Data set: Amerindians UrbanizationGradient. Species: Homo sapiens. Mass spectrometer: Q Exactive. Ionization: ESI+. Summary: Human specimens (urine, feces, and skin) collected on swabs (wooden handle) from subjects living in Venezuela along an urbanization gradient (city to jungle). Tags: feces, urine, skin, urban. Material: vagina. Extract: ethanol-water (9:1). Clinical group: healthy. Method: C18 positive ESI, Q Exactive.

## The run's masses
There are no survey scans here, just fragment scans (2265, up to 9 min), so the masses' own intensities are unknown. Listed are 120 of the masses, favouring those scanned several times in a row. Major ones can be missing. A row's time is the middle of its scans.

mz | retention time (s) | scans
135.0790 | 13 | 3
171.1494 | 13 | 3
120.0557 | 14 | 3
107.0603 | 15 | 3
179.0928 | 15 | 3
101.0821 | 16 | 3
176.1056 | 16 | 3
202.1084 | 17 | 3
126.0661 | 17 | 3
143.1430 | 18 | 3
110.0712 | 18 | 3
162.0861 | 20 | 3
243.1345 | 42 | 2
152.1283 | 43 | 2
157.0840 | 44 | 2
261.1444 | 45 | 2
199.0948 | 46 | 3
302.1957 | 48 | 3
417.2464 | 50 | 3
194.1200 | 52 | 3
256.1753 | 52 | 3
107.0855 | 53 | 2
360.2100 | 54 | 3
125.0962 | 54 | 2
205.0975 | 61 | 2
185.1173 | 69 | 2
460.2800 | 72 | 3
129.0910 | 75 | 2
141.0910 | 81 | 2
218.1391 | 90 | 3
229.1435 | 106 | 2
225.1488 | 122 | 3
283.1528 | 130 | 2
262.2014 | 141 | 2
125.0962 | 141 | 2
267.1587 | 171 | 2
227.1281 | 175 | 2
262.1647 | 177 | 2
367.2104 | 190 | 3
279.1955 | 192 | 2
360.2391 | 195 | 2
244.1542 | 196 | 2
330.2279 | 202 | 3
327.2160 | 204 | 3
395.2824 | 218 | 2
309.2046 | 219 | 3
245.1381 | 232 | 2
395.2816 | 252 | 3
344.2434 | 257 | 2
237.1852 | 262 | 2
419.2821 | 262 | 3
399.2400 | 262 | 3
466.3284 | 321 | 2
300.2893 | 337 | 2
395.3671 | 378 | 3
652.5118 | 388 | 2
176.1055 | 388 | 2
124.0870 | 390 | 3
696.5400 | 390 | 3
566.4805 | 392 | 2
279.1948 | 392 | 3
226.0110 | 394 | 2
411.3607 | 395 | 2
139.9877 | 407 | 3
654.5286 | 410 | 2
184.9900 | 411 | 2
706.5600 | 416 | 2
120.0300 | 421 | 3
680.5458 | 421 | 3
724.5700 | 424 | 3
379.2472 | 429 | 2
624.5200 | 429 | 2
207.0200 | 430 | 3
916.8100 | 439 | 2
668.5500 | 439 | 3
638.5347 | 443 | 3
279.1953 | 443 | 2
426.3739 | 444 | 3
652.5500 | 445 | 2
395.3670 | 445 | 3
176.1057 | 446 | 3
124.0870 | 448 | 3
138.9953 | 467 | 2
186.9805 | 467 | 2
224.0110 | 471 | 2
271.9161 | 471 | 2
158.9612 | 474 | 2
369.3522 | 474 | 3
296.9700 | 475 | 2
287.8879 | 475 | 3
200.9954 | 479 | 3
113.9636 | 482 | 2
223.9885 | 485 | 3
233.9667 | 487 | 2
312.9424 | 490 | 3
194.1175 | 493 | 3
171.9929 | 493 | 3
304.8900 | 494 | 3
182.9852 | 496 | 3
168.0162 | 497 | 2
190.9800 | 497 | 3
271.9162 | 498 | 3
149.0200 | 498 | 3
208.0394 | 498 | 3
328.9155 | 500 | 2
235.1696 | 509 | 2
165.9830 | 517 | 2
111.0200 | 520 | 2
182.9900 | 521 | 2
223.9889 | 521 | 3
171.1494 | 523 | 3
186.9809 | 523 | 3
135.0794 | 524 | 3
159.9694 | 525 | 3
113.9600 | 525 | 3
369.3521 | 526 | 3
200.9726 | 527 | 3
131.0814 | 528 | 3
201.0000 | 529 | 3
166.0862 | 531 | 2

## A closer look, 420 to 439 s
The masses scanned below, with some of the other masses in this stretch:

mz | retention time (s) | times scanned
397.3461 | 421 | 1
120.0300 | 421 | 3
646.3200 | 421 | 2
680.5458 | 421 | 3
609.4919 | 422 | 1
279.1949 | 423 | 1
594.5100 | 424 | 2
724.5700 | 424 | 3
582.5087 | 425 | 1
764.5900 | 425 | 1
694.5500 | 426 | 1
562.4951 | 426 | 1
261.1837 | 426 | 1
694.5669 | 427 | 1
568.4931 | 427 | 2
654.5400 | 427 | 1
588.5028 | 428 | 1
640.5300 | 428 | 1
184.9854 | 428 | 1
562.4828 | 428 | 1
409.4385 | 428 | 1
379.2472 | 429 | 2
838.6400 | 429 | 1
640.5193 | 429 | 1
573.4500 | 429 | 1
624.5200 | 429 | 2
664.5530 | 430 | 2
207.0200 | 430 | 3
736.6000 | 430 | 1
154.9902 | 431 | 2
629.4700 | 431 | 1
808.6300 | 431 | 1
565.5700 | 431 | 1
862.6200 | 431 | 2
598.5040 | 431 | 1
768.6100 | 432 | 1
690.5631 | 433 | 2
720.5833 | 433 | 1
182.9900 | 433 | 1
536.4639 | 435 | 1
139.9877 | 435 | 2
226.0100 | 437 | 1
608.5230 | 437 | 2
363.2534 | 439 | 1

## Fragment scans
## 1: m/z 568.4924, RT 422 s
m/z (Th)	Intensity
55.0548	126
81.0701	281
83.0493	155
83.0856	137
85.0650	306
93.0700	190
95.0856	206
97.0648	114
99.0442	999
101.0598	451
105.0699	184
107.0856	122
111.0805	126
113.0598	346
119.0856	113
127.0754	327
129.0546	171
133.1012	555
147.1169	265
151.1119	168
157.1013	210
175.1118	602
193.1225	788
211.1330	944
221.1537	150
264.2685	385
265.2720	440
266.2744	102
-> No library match. Candidate ion formulas, none certain: C34H66NO5+ 0.78. The first would be C34H62O5 as [M+NH4]+. Assuming C34H66NO5+: fragment formulas: 264.2685 C18H34N+, 221.1537 C14H21O2+, 211.1330 C12H19O3+, 193.1225 C12H17O2+, 175.1118 C12H15O+, 157.1013 C12H13+, 151.1119 C10H15O+, 147.1169 C11H15+, 129.0546 C6H9O3+, 127.0754 C7H11O2+, 119.0856 C9H11+, 113.0598 C6H9O2+, 111.0805 C7H11O+, 107.0856 C8H11+, 105.0699 C8H9+, 101.0598 C5H9O2+, 99.0442 C5H7O2+, 97.0648 C6H9O+, 95.0856 C7H11+, 93.0700 C7H9+, 85.0650 C5H9O+, 83.0856 C6H11+, 83.0493 C5H7O+, 81.0701 C6H9+, 55.0548 C4H7+.

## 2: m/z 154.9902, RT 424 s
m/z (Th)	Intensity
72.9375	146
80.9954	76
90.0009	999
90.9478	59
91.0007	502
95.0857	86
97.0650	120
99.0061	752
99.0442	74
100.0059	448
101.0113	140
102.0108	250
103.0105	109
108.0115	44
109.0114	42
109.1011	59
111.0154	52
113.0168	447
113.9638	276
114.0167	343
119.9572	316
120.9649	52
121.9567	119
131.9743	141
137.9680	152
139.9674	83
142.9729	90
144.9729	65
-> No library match. No confident formula.

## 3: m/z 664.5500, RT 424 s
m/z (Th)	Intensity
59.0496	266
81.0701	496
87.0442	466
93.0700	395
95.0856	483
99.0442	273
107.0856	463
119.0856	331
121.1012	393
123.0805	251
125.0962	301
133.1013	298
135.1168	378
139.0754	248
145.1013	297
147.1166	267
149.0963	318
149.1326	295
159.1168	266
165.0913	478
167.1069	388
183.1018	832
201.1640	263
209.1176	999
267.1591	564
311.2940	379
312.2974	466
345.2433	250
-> Ion formula probably C40H74NO6+.
Peak formulas, by exact mass:
- 59.0496 C3H7O+
- 81.0701 C6H9+
- 87.0442 C4H7O2+
- 93.0700 C7H9+
- 95.0856 C7H11+
- 99.0442 C5H7O2+
- 107.0856 C8H11+
- 119.0856 C9H11+
- 135.1168 C10H15+
- 139.0754 C8H11O2+
- 145.1013 C11H13+
- 147.1166 C11H15+
- 149.0963 C10H13O+
- 149.1326 C11H17+
- 159.1168 C12H15+
- 165.0913 C10H13O2+
- 167.1069 C10H15O2+
- 183.1018 C10H15O3+
- 201.1640 C15H21+
- 209.1176 C12H17O3+
- 267.1591 C15H23O4+
- 311.2940 C20H39O2+
- 345.2433 C22H33O3+

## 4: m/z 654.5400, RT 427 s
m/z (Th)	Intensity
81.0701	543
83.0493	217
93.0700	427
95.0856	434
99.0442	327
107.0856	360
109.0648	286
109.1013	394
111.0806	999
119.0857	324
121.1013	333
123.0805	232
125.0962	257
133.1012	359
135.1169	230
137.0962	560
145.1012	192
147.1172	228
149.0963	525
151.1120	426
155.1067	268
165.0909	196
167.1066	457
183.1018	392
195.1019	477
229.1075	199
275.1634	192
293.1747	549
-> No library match. No confident formula. Low-mass fragments fit 151.1120 C10H15O+, 149.0963 C10H13O+, 147.1172 C11H15+, 145.1012 C11H13+, 135.1169 C10H15+, 119.0857 C9H11+, 111.0806 C7H11O+, 109.1013 C8H13+, 107.0856 C8H11+, 99.0442 C5H7O2+, 95.0856 C7H11+, 93.0700 C7H9+, 83.0493 C5H7O+, 81.0701 C6H9+.

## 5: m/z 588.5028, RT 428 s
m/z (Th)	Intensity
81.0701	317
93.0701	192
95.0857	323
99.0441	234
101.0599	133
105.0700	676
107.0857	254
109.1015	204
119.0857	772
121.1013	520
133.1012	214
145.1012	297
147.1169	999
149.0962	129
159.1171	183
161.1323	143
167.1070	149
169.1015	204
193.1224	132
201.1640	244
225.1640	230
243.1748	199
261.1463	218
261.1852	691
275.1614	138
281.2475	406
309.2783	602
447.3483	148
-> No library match. Candidate ion formulas, none certain: C34H70NO4S+ 0.13. Low-mass fragments fit 169.1015 C13H13+, 161.1323 C12H17+, 159.1171 C12H15+, 147.1169 C11H15+, 145.1012 C11H13+, 119.0857 C9H11+, 109.1015 C8H13+, 107.0857 C8H11+, 105.0700 C8H9+, 101.0599 C5H9O2+, 95.0857 C7H11+, 93.0701 C7H9+, 81.0701 C6H9+.

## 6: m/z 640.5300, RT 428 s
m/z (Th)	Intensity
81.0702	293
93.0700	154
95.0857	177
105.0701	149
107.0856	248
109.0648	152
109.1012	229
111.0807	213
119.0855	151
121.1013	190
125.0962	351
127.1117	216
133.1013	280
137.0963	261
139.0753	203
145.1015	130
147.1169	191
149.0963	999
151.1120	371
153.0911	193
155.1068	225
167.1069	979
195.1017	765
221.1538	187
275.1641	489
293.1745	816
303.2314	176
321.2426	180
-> Ion formula probably C41H70NO4+.
Peak formulas, by exact mass:
- 81.0702 C6H9+
- 93.0700 C7H9+
- 95.0857 C7H11+
- 105.0701 C8H9+
- 107.0856 C8H11+
- 109.0648 C7H9O+
- 109.1012 C8H13+
- 111.0807 C7H11O+
- 119.0855 C9H11+
- 127.1117 C8H15O+
- 137.0963 C9H13O+
- 139.0753 C8H11O2+
- 145.1015 C11H13+
- 147.1169 C11H15+
- 149.0963 C10H13O+
- 151.1120 C10H15O+
- 153.0911 C9H13O2+
- 155.1068 C9H15O2+
- 167.1069 C10H15O2+
- 195.1017 C11H15O3+
- 221.1538 C14H21O2+
- 275.1641 C17H23O3+
- 293.1745 C17H25O4+
- 303.2314 C20H31O2+
- 321.2426 C20H33O3+

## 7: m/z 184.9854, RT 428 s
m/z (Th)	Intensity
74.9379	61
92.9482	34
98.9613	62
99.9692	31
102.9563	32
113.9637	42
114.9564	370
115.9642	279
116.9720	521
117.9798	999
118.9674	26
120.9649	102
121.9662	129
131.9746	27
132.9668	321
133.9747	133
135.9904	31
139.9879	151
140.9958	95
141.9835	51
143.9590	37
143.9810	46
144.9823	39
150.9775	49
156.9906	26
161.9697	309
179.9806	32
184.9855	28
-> Reads as inorganic or metal-containing ion.

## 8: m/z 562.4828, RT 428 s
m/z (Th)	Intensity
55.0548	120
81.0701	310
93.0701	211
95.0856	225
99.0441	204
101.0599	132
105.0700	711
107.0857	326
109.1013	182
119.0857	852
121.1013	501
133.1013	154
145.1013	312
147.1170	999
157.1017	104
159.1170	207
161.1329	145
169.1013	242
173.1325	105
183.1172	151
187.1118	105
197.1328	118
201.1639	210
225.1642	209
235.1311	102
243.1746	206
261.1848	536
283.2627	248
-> Likely formula C35H60O4 ([M+NH4]+, ion C35H64NO4+).
Peak formulas, by exact mass:
- 55.0548 C4H7+
- 81.0701 C6H9+
- 93.0701 C7H9+
- 95.0856 C7H11+
- 99.0441 C5H7O2+
- 101.0599 C5H9O2+
- 105.0700 C8H9+
- 107.0857 C8H11+
- 109.1013 C8H13+
- 119.0857 C9H11+
- 145.1013 C11H13+
- 147.1170 C11H15+
- 157.1017 C12H13+
- 159.1170 C12H15+
- 161.1329 C12H17+
- 169.1013 C13H13+
- 173.1325 C13H17+
- 183.1172 C14H15+
- 187.1118 C13H15O+
- 197.1328 C15H17+
- 201.1639 C15H21+
- 225.1642 C17H21+
- 243.1746 C17H23O+
- 261.1848 C17H25O2+
- 283.2627 C18H35O2+

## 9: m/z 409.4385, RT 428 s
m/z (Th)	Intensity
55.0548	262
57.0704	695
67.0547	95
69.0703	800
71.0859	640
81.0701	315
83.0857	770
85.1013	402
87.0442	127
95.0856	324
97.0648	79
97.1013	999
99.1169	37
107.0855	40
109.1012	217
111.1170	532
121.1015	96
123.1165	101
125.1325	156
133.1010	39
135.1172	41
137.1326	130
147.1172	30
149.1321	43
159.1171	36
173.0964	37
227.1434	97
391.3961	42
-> Likely formula C28H56O ([M+H]+, ion C28H57O+).
Peak formulas, by exact mass:
- 55.0548 C4H7+
- 57.0704 C4H9+
- 67.0547 C5H7+
- 69.0703 C5H9+
- 71.0859 C5H11+
- 81.0701 C6H9+
- 83.0857 C6H11+
- 85.1013 C6H13+
- 95.0856 C7H11+
- 97.1013 C7H13+
- 109.1012 C8H13+
- 111.1170 C8H15+
- 123.1165 C9H15+
- 125.1325 C9H17+
- 137.1326 C10H17+

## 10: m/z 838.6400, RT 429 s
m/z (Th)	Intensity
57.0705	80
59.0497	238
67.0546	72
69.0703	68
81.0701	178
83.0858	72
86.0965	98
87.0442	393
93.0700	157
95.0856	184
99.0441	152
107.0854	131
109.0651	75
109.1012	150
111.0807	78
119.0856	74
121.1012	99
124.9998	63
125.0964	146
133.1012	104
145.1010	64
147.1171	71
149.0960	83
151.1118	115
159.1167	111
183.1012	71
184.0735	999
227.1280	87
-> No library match. No confident formula. Low-mass fragments fit 159.1167 C12H15+, 147.1171 C11H15+, 145.1010 C11H13+, 119.0856 C9H11+, 111.0807 C7H11O+, 109.1012 C8H13+, 109.0651 C7H9O+, 107.0854 C8H11+, 95.0856 C7H11+, 93.0700 C7H9+, 87.0442 C4H7O2+, 86.0965 C5H12N+, 83.0858 C6H11+, 81.0701 C6H9+, 69.0703 C5H9+, 67.0546 C5H7+, 59.0497 C3H7O+, 57.0705 C4H9+.

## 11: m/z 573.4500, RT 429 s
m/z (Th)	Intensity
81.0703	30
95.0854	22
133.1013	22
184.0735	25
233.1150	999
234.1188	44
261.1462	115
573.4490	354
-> Ion formula probably C34H62NaO5+. Another ion of the same compound would help confirm this.
Peak formulas, by exact mass:
- 233.1150 C12H18NaO3+
- 261.1462 C14H22NaO3+
- 573.4490 precursor

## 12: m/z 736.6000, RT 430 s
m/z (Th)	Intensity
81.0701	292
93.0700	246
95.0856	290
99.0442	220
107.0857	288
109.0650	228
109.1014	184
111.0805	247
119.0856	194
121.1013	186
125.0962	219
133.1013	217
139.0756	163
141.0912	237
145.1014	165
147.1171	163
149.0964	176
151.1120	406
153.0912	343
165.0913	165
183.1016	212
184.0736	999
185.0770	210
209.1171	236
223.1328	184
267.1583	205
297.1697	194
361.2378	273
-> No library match. No confident formula. Low-mass fragments fit 151.1120 C10H15O+, 149.0964 C10H13O+, 147.1171 C11H15+, 145.1014 C11H13+, 141.0912 C8H13O2+, 119.0856 C9H11+, 109.1014 C8H13+, 109.0650 C7H9O+, 107.0857 C8H11+, 99.0442 C5H7O2+, 95.0856 C7H11+, 93.0700 C7H9+, 81.0701 C6H9+.

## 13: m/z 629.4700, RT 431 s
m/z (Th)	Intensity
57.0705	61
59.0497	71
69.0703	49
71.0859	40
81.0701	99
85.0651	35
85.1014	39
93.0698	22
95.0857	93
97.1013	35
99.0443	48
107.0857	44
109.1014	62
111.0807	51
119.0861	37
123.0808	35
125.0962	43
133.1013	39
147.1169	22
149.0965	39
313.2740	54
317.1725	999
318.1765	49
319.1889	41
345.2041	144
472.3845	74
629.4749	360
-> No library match. No confident formula. Low-mass fragments fit 111.0807 C7H11O+, 109.1014 C8H13+, 95.0857 C7H11+, 81.0701 C6H9+, 59.0497 C3H7O+, 57.0705 C4H9+.

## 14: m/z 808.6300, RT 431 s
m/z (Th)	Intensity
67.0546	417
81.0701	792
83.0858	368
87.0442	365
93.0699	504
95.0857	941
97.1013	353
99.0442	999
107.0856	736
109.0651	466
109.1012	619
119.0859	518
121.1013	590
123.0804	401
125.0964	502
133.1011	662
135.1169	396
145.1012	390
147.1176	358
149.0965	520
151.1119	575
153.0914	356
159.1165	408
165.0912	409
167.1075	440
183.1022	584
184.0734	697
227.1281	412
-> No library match. No confident formula. Low-mass fragments fit 167.1075 C10H15O2+, 159.1165 C12H15+, 151.1119 C10H15O+, 149.0965 C10H13O+, 147.1176 C11H15+, 145.1012 C11H13+, 135.1169 C10H15+, 119.0859 C9H11+, 109.1012 C8H13+, 109.0651 C7H9O+, 107.0856 C8H11+, 99.0442 C5H7O2+, 97.1013 C7H13+, 95.0857 C7H11+, 93.0699 C7H9+, 87.0442 C4H7O2+, 83.0858 C6H11+, 81.0701 C6H9+, 67.0546 C5H7+.

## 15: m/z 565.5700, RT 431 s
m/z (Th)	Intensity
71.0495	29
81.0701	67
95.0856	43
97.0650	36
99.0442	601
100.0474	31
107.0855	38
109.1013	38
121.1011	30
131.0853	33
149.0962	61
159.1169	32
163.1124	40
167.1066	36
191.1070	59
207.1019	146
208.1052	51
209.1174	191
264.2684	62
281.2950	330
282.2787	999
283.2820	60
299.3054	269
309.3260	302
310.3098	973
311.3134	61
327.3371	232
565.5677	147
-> [M+H]+ of C36H72N2O2; a weak lead is N-[2-(hexadecanoylamino)ethyl]octadecanamide, CCCCCCCCCCCCCCCCCC(=O)NCCNC(=O)CCCCCCCCCCCCCCC or something close to it. A better scan would help confirm this.
Peak formulas, by exact mass:
- 81.0701 C6H9+
- 95.0856 C7H11+
- 99.0442 C5H7O2+
- 149.0962 C10H13O+
- 163.1124 C11H15O+
- 264.2684 C18H34N+
- 281.2950 C18H37N2+
- 282.2787 C18H36NO+
- 299.3054 C18H39N2O+
- 309.3260 C20H41N2+
- 310.3098 C20H40NO+
- 327.3371 C20H43N2O+
- 565.5677 precursor

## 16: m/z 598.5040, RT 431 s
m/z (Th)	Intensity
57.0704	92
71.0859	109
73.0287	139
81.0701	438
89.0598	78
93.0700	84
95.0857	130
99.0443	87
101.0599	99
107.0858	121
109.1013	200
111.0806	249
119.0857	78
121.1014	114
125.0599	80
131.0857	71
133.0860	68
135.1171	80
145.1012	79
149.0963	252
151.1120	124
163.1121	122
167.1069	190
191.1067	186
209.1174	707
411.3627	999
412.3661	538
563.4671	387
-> Ion formula probably C35H68NO6+.
Peak formulas, by exact mass:
- 57.0704 C4H9+
- 71.0859 C5H11+
- 73.0287 C3H5O2+
- 81.0701 C6H9+
- 93.0700 C7H9+
- 95.0857 C7H11+
- 99.0443 C5H7O2+
- 101.0599 C5H9O2+
- 107.0858 C8H11+
- 109.1013 C8H13+
- 111.0806 C7H11O+
- 119.0857 C9H11+
- 125.0599 C7H9O2+
- 131.0857 C10H11+
- 135.1171 C10H15+
- 145.1012 C11H13+
- 149.0963 C10H13O+
- 151.1120 C10H15O+
- 163.1121 C11H15O+
- 167.1069 C10H15O2+
- 191.1067 C12H15O2+
- 209.1174 C12H17O3+
- 563.4671 C35H63O5+ loss of H2O + NH3

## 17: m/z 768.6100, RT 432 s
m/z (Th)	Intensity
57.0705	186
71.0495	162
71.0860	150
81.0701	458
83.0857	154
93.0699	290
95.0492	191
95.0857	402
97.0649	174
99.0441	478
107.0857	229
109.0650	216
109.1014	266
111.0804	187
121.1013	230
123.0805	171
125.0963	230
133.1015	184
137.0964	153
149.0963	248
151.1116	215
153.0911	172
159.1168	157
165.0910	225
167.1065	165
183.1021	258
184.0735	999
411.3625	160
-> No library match. No confident formula. Low-mass fragments fit 159.1168 C12H15+, 149.0963 C10H13O+, 137.0964 C9H13O+, 109.1014 C8H13+, 109.0650 C7H9O+, 107.0857 C8H11+, 99.0441 C5H7O2+, 95.0857 C7H11+, 95.0492 C6H7O+, 93.0699 C7H9+, 83.0857 C6H11+, 81.0701 C6H9+, 71.0860 C5H11+, 71.0495 C4H7O+, 57.0705 C4H9+.

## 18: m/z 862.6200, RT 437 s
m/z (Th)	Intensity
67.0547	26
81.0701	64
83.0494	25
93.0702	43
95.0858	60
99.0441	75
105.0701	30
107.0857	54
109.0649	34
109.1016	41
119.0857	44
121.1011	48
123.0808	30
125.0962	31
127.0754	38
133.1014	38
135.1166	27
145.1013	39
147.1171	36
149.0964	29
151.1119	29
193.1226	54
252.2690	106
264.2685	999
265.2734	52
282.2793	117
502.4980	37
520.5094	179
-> A weak lead: Hex2Cer 34:1;O2, C46H87NO13, [M+H]+.
Peak formulas, by exact mass:
- 81.0701 C6H9+
- 93.0702 C7H9+
- 95.0858 C7H11+
- 99.0441 C5H7O2+
- 107.0857 C8H11+
- 109.1016 C8H13+
- 119.0857 C9H11+
- 193.1226 C12H17O2+
- 252.2690 C17H34N+
- 264.2685 C18H34N+
- 282.2793 C18H36NO+
- 520.5094 C34H66NO2+

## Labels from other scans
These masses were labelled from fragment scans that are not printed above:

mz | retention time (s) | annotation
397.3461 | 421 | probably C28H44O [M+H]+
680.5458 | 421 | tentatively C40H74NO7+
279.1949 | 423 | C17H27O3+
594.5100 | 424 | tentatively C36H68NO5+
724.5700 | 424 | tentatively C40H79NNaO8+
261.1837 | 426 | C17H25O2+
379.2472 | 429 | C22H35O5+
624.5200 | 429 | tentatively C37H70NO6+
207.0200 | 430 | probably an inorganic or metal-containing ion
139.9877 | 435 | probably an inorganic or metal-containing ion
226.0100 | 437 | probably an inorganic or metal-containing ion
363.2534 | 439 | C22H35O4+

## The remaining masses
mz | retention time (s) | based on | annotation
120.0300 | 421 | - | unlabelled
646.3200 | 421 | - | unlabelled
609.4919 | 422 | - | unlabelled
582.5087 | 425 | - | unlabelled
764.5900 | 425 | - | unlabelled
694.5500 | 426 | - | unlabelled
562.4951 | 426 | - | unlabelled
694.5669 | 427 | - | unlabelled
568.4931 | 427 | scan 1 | unlabelled
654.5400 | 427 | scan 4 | unlabelled
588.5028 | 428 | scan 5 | unlabelled
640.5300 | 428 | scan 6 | tentatively C41H70NO4+
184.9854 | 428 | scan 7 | probably an inorganic or metal-containing ion
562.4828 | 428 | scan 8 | probably C35H60O4 [M+NH4]+
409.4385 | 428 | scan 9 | probably C28H56O [M+H]+
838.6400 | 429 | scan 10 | unlabelled
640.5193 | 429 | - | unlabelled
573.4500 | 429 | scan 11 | tentatively C34H62NaO5+
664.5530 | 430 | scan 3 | tentatively C40H74NO6+
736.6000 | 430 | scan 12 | unlabelled
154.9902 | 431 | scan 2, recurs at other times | unlabelled (perhaps background, or a peak's tail)
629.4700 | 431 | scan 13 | unlabelled
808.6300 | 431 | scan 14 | unlabelled
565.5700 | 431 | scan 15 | tentatively N-[2-(hexadecanoylamino)ethyl]octadecanamide or an isomer, C36H72N2O2 [M+H]+, usually a lab contaminant
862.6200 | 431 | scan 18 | tentatively Hex2Cer 34:1;O2, C46H87NO13 [M+H]+
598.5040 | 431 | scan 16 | tentatively C35H68NO6+
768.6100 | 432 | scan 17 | unlabelled
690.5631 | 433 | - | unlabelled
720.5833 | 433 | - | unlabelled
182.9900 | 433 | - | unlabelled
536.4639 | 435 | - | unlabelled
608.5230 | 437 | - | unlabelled